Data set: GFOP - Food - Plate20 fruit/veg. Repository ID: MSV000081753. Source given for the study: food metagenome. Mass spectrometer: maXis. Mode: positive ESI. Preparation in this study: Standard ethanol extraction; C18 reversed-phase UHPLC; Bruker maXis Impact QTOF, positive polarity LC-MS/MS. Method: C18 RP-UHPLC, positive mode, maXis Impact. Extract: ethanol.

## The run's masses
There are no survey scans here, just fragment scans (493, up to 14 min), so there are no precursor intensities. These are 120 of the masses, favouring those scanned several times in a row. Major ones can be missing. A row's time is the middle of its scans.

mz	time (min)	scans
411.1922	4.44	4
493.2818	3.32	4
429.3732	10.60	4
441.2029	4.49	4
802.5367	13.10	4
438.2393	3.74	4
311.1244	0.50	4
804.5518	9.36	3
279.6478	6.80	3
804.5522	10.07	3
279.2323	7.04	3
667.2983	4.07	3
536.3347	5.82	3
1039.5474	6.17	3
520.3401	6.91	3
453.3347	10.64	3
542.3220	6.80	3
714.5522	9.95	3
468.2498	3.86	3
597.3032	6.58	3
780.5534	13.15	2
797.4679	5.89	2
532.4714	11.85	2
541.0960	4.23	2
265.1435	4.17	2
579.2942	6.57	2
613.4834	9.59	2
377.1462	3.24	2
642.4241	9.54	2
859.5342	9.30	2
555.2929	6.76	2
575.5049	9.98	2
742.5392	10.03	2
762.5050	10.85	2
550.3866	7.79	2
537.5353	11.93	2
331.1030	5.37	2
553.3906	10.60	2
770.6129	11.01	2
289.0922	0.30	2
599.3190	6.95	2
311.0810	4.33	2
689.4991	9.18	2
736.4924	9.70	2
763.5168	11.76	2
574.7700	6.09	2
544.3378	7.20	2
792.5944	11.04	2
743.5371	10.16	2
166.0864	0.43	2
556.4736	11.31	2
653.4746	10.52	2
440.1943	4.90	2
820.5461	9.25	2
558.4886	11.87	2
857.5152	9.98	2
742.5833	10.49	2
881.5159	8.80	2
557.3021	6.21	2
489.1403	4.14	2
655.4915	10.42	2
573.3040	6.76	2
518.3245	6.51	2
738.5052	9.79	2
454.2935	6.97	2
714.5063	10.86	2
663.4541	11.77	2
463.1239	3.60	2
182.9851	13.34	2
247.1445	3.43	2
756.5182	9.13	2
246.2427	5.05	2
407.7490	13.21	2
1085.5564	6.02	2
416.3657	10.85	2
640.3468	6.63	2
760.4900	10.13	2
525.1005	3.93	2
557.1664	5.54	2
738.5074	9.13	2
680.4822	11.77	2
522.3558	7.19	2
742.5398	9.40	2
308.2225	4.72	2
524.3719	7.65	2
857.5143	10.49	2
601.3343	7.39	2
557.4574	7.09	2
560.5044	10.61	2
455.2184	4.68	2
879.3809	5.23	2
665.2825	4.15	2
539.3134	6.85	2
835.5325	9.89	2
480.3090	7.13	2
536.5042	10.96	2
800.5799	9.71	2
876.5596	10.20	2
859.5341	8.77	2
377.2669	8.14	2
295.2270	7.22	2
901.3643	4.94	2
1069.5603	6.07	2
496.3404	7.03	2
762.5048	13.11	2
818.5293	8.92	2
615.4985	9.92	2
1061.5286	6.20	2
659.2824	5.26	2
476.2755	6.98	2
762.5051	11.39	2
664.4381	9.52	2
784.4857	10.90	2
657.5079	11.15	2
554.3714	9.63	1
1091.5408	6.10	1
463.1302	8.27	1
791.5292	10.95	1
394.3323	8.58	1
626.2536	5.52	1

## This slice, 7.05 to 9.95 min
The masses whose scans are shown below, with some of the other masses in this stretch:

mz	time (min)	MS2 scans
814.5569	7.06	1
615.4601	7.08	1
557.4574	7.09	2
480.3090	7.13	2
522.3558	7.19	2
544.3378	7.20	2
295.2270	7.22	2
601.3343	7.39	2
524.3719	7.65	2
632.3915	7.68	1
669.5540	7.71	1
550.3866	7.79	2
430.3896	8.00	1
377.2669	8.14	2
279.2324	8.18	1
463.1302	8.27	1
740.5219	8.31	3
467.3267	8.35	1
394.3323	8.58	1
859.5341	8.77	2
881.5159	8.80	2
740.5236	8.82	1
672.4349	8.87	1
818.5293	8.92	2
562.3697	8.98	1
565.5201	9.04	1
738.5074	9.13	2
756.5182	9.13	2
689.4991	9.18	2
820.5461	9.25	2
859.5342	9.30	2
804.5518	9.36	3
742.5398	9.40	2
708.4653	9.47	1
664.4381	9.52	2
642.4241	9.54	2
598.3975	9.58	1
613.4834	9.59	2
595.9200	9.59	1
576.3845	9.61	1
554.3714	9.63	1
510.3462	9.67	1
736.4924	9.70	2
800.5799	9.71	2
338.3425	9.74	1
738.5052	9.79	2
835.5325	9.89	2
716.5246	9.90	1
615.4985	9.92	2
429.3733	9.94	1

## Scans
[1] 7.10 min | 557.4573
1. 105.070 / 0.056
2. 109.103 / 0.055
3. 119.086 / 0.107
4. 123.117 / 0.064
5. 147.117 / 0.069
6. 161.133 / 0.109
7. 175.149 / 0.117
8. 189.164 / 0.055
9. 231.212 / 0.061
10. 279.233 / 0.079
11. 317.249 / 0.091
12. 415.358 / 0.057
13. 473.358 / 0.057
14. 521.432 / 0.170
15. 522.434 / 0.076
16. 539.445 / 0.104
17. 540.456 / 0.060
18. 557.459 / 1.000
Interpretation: Tentative composition C36H61O4+.
Peaks: 557.459: C36H61O4+ (precursor) | 540.456: C36H60O3+• | 539.445: C36H59O3+ (H2O lost) | 415.358: C28H47O2+ (C8H14O2 lost) | 279.233: C18H31O2+ | 189.164: C14H21+ | 175.149: C13H19+ | 161.133: C12H17+ | 147.117: C11H15+ | 123.117: C9H15+ | 119.086: C9H11+ | 105.070: C8H9+

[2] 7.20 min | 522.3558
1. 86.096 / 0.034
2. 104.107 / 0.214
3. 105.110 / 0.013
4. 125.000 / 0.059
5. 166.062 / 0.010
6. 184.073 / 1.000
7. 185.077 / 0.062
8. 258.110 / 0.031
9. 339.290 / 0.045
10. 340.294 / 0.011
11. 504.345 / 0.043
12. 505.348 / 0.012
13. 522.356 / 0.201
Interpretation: Lipid: LPC 18:1 (C26H52NO7P, [M+H]+). Double-bond position and branching are not determined.
Peaks: 522.356: C26H53NO7P+ (precursor) | 504.345: C26H51NO6P+ (H2O lost) | 339.290: C21H39O3+ (C5H14NO4P lost) | 184.073: C5H15NO4P+ | 125.000: C2H6O4P+ | 104.107: C5H14NO+

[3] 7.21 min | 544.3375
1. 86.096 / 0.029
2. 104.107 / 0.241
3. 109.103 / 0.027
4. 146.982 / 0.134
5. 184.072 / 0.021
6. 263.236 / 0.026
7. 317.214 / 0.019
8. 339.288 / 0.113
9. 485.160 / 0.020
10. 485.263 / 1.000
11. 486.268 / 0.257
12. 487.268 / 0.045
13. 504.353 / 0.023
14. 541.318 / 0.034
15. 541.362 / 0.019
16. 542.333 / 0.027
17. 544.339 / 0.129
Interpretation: Elutes with scan 2, and the two masses fit one molecule, C26H52NO7P, as [M+H]+ there and [M+Na]+ here. Tentative: LPC 18:1 (C26H52NO7P, [M+Na]+).
Peaks: 485.263: C23H43NaO7P+ (C3H9N lost) | 146.982: C2H5NaO4P+ | 104.107: C5H14NO+ | 86.096: C5H12N+

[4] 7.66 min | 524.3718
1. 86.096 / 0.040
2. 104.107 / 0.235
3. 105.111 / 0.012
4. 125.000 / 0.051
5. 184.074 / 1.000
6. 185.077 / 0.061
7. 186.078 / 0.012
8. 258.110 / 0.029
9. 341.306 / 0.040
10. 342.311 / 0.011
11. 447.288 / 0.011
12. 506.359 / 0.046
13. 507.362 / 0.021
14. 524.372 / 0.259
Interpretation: Level 3: LPC 18:0 | C26H54NO7P | [M+H]+.
Peaks: 524.372: C26H55NO7P+ (precursor) | 506.359: C26H53NO6P+ (H2O lost) | 184.074: C5H15NO4P+ | 125.000: C2H6O4P+ | 104.107: C5H14NO+

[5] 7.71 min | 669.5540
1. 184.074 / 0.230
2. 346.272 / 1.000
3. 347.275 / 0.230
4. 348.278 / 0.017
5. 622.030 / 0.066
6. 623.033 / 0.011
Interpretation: Tentative composition C40H74N2NaO4+.
Peaks: 346.272: C20H37NNaO2+

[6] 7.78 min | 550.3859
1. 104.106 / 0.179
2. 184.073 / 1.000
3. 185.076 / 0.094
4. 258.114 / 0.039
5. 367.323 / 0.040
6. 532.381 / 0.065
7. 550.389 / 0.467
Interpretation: Level 3: LPC 20:1 | C28H56NO7P | [M+H]+.
Peaks: 550.389: C28H57NO7P+ (precursor) | 184.073: C5H15NO4P+ | 104.106: C5H14NO+

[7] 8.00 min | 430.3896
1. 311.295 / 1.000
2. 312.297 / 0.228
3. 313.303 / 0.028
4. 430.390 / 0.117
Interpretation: Tentatively bis(2-hydroxyethyl)-methyl-(2-octadecanoyloxyethyl)azanium, CCCCCCCCCCCCCCCCCC(=O)OCC[N+](C)(CCO)CCO or a related isomer (C25H52NO4, [M]+).
Peaks: 430.390: C25H52NO4+ (precursor) | 311.295: C20H39O2+ (C5H13NO2 lost)

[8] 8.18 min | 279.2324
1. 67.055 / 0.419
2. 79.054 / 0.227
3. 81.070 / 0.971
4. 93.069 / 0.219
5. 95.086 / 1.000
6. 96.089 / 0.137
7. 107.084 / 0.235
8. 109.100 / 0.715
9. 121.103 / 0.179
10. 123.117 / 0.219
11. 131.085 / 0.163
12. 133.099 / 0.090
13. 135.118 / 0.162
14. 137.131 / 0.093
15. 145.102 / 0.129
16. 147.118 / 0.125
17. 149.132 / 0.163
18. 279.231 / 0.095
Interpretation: Likely the lipid FA 18:3 (C18H30O2, [M+H]+).
Peaks: 279.231: C18H31O2+ (precursor) | 149.132: C11H17+ (C7H14O2 lost) | 147.118: C11H15+ (C7H16O2 lost) | 145.102: C11H13+ | 131.085: C10H11+ | 123.117: C9H15+ (C9H16O2 lost) | 95.086: C7H11+ (C11H20O2 lost) | 93.069: C7H9+ (C11H22O2 lost) | 81.070: C6H9+ (C12H22O2 lost) | 79.054: C6H7+ | 67.055: C5H7+

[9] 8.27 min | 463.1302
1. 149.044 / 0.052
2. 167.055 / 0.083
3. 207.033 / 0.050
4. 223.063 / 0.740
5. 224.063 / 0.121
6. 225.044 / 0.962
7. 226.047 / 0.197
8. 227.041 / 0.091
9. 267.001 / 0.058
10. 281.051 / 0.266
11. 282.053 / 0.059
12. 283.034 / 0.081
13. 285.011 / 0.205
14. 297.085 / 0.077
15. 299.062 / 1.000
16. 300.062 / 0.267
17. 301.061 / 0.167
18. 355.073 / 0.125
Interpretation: Small ions: 149.044 C5H9O5+. No formula scored well. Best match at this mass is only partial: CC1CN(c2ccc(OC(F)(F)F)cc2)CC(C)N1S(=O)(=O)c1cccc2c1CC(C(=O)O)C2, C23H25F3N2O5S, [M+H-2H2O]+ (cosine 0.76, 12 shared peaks).

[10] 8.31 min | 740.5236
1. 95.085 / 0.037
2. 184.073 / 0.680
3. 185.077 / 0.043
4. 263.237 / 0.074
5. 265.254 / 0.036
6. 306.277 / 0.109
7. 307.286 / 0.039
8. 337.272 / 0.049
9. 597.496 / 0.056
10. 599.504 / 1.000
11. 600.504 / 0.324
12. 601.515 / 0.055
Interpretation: Composition C41H75NO8P+; not identified further.
Peaks: 599.504: C39H67O4+ (C2H8NO4P lost) | 263.237: C18H31O+ | 184.073: C5H15NO4P+

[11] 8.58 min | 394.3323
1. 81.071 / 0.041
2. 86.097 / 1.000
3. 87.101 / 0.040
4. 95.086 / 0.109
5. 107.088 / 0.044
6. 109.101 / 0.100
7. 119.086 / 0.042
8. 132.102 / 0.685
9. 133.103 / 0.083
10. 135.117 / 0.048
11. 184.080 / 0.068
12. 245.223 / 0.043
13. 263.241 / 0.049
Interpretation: Tentatively the lipid FA 18:2 amide of leucine (C24H43NO3, [M+H]+).
Peaks: 135.117: C10H15+ | 132.102: C6H14NO2+ | 119.086: C9H11+ | 109.101: C8H13+ | 95.086: C7H11+ | 86.097: C5H12N+ | 81.071: C6H9+

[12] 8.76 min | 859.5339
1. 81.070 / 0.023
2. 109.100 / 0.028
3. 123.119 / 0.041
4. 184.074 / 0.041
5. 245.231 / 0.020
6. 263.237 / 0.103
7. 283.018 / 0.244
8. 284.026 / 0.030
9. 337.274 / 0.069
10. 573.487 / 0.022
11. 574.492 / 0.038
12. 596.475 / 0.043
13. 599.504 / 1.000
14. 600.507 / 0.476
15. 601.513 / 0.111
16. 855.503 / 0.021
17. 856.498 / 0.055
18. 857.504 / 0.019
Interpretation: C45H80O13P+; most likely C45H79O13P as [M+H]+. No structure assigned. Likely class: Glycerophospholipids.
Peaks: 599.504: C39H67O4+ | 337.274: C21H37O3+ | 263.237: C18H31O+

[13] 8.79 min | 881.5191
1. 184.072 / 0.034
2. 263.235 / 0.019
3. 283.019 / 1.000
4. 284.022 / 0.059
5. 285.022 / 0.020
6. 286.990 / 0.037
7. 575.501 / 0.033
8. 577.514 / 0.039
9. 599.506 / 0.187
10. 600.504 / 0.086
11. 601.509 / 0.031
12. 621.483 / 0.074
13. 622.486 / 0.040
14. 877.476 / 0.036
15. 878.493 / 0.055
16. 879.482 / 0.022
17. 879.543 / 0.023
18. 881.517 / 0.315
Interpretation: Comes out with scan 12, and the two masses fit one molecule, C45H79O13P, as [M+H]+ there and [M+Na]+ here. The ion is then C45H79NaO13P+.
Peaks: 881.517: C45H79NaO13P+ (precursor) | 599.506: C39H67O4+ | 283.019: C6H13NaO9P+

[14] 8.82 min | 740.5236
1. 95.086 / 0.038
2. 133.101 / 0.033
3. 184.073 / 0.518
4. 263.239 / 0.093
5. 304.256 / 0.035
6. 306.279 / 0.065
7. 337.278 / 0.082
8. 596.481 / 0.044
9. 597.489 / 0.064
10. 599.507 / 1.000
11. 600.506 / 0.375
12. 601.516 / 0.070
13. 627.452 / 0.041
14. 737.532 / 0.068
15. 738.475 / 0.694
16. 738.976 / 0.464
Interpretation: Composition C41H75NO8P+; not identified further.

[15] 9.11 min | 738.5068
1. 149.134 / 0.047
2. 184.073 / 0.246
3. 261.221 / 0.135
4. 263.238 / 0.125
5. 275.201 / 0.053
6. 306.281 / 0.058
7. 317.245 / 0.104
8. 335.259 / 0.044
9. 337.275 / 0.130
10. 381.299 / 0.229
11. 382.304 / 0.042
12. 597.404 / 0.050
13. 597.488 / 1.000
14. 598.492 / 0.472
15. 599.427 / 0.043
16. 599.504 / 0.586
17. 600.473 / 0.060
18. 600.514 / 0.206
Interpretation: Composition C41H73NO8P+; not identified further. Likely class: Glycerophospholipids.
Peaks: 600.473: C34H67NO5P+ (C7H6O3 lost) | 599.504: C39H67O4+ (C2H6NO4P lost) | 597.488: C39H65O4+ (C2H8NO4P lost) | 381.299: C23H41O4+ | 337.275: C21H37O3+ | 335.259: C21H35O3+ | 275.201: C18H27O2+ | 261.221: C18H29O+ | 184.073: C5H15NO4P+

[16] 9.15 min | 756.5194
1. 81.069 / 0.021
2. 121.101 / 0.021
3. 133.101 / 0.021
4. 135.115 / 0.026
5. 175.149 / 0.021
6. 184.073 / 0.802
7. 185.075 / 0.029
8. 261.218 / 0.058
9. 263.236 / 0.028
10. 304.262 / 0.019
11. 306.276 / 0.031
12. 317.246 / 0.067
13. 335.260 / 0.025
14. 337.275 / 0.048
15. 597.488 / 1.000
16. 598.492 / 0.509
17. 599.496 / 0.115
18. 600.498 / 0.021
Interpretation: Tentatively the lipid PE 36:4;O (C41H74NO9P, [M+H]+).
Peaks: 337.275: C21H37O3+ | 317.246: C21H33O2+ | 184.073: C5H15NO4P+

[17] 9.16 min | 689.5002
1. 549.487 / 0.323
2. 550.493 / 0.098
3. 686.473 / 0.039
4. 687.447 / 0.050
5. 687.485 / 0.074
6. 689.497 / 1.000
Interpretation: Ranked ion formulas (unconfirmed): C41H69O8+, score 0.57. The first would be C41H68O8 as [M+H]+. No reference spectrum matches.

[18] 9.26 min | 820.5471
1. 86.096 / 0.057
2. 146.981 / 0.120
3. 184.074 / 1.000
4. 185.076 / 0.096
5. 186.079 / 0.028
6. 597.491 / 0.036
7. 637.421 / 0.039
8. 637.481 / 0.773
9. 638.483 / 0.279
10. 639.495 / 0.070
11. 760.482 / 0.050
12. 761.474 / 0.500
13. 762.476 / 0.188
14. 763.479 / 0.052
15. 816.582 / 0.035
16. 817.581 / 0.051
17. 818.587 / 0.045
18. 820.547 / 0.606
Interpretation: Composition C44H80NNaO9P+; not identified further.
Peaks: 820.547: C44H80NNaO9P+ (precursor) | 761.474: C41H71NaO9P+ (C3H9N lost) | 146.981: C2H5NaO4P+ | 86.096: C5H12N+

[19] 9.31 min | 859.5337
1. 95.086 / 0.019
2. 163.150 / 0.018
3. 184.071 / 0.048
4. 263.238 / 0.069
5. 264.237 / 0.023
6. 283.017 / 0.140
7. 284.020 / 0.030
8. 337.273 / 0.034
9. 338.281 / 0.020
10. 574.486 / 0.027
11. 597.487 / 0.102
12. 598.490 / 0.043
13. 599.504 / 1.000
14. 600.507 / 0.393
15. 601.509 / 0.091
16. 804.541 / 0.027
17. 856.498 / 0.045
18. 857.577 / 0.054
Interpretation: C45H80O13P+; most likely C45H79O13P as [M+H]+. No structure assigned. Likely class: Glycerophospholipids.
Peaks: 599.504: C39H67O4+ | 263.238: C18H31O+

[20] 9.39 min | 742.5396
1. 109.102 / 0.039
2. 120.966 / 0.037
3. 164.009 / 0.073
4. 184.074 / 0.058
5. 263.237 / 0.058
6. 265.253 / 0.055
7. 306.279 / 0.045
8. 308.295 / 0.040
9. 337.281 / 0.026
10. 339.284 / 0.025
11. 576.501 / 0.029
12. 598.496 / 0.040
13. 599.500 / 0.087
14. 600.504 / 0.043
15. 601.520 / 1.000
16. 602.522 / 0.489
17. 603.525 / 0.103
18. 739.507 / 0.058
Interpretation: Composition C41H77NO8P+; not identified further.
Peaks: 601.520: C39H69O4+ (C2H8NO4P lost) | 306.279: C20H36NO+ | 265.253: C18H33O+ | 263.237: C18H31O+ | 184.074: C5H15NO4P+

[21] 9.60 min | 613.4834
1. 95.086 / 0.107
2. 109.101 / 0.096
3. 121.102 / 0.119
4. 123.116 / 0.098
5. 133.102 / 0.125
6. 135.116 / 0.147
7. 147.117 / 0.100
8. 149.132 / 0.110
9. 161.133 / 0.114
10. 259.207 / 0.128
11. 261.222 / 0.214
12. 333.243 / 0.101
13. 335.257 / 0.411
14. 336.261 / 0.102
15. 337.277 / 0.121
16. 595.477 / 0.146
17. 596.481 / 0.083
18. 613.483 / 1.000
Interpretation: C39H65O5+; most likely C39H64O5 as [M+H]+. No structure assigned.
Peaks: 613.483: C39H65O5+ (precursor) | 596.481: C39H64O4+• | 335.257: C21H35O3+ | 333.243: C21H33O3+ | 261.222: C18H29O+ | 161.133: C12H17+ | 149.132: C11H17+ | 147.117: C11H15+ | 135.116: C10H15+ | 133.102: C10H13+ | 123.116: C9H15+ | 121.102: C9H13+ | 109.101: C8H13+ | 95.086: C7H11+

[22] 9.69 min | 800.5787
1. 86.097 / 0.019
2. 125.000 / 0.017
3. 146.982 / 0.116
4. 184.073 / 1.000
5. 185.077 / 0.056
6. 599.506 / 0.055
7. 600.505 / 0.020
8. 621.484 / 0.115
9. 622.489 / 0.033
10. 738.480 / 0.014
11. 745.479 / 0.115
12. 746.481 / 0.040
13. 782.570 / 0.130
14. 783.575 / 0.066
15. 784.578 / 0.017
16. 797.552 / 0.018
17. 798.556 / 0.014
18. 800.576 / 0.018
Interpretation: Tentatively the lipid PC 36:3;O (C44H82NO9P, [M+H]+).
Peaks: 800.576: C44H83NO9P+ (precursor) | 782.570: C44H81NO8P+ (H2O lost) | 621.484: C34H70O7P+ (C10H13NO2 lost) | 184.073: C5H15NO4P+

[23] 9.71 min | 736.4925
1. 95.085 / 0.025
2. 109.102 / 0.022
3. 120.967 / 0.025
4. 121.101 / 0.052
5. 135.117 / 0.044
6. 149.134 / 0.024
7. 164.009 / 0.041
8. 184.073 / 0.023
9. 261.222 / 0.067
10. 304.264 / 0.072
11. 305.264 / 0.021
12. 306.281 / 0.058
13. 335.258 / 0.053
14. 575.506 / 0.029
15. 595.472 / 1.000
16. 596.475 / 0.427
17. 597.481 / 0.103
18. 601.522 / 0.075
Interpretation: Fragments are those of a phosphatidylethanolamine. Mass fits PE 36:6, C41H70NO8P, as [M+H]+. Sum composition; the individual chains are not resolved.
Peaks: 595.472: C39H63O4+ (C2H8NO4P lost) | 335.258: C21H35O3+ | 304.264: C20H34NO+ | 261.222: C18H29O+ | 135.117: C10H15+ | 121.101: C9H13+

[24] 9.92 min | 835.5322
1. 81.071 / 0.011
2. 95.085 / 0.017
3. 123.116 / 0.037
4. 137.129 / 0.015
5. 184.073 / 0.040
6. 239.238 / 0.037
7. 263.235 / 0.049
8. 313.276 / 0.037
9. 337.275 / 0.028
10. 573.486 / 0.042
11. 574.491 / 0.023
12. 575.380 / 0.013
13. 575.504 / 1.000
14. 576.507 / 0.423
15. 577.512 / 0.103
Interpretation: Tentatively the lipid PI 34:2 (C43H79O13P, [M+H]+).
Peaks: 575.504: C37H67O4+ | 573.486: C37H65O4+

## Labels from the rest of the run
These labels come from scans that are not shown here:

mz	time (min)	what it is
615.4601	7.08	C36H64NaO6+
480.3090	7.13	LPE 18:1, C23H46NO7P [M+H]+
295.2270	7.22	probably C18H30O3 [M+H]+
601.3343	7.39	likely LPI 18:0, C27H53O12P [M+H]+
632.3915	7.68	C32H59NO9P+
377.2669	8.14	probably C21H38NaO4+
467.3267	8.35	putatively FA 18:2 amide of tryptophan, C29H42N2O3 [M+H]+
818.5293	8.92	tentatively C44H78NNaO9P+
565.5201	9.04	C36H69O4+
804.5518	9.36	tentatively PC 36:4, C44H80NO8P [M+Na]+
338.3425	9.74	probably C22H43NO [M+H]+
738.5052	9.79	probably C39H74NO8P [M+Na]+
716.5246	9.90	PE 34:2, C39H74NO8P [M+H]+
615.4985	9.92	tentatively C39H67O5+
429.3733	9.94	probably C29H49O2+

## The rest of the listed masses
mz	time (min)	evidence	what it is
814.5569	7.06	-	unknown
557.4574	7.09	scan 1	tentatively C36H61O4+
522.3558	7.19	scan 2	LPC 18:1, C26H52NO7P [M+H]+
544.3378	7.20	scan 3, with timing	probably [M+Na]+ of the molecule that gives 522.3558 (LPC 18:1)
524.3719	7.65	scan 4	LPC 18:0, C26H54NO7P [M+H]+
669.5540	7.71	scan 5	tentatively C40H74N2NaO4+
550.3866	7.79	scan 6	LPC 20:1, C28H56NO7P [M+H]+
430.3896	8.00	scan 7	tentatively bis(2-hydroxyethyl)-methyl-(2-octadecanoyloxyethyl)azanium or an isomer, C25H52NO4 [M]+, usually a lab contaminant
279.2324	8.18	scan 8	likely FA 18:3, C18H30O2 [M+H]+
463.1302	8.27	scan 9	unknown
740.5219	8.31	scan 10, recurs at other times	C41H75NO8P+ (perhaps background, or a peak's tail)
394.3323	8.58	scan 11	tentatively FA 18:2 amide of leucine, C24H43NO3 [M+H]+
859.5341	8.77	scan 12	probably C45H79O13P [M+H]+
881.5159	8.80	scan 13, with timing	probably [M+Na]+ of the molecule that gives 859.5341 (C45H79O13P)
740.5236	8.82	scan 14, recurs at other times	probably C41H75NO8P+ (perhaps background, or a peak's tail)
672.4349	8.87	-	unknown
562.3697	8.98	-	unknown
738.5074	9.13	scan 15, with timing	probably [M+H-H2O]+ of the molecule that gives 756.5182 (tentatively PE 36:4;O)
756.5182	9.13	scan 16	tentatively PE 36:4;O, C41H74NO9P [M+H]+
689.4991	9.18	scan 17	unknown
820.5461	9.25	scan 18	C44H80NNaO9P+
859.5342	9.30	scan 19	probably C45H79O13P [M+H]+
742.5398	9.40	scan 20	C41H77NO8P+
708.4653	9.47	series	likely an ethoxylated polymer, one of a series with steps of C2H4O
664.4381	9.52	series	likely an ethoxylated polymer, one of a series with steps of C2H4O
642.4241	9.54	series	likely an ethoxylated polymer, one of a series with steps of C2H4O
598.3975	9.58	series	likely an ethoxylated polymer, one of a series with steps of C2H4O
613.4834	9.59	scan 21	probably C39H64O5 [M+H]+
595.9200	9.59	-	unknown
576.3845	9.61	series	likely an ethoxylated polymer, one of a series with steps of C2H4O
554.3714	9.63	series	likely an ethoxylated polymer, one of a series with steps of C2H4O
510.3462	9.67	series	likely an ethoxylated polymer, one of a series with steps of C2H4O
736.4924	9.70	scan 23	PE 36:6, C41H70NO8P [M+H]+
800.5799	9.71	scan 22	tentatively PC 36:3;O, C44H82NO9P [M+H]+
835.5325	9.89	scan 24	tentatively PI 34:2, C43H79O13P [M+H]+

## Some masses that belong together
- At 7.19 min, 2 masses probably come from one molecule, LPC 18:1 (C26H52NO7P): 522.3558 [M+H]+ and 544.3378 [M+Na]+.
- At 8.77 min, 2 masses probably come from one molecule, C45H79O13P: 859.5341 [M+H]+ and 881.5159 [M+Na]+.
- At 9.13 min, 2 masses probably come from one molecule, tentatively PE 36:4;O (C41H74NO9P): 756.5182 [M+H]+ and 738.5074 [M+H-H2O]+.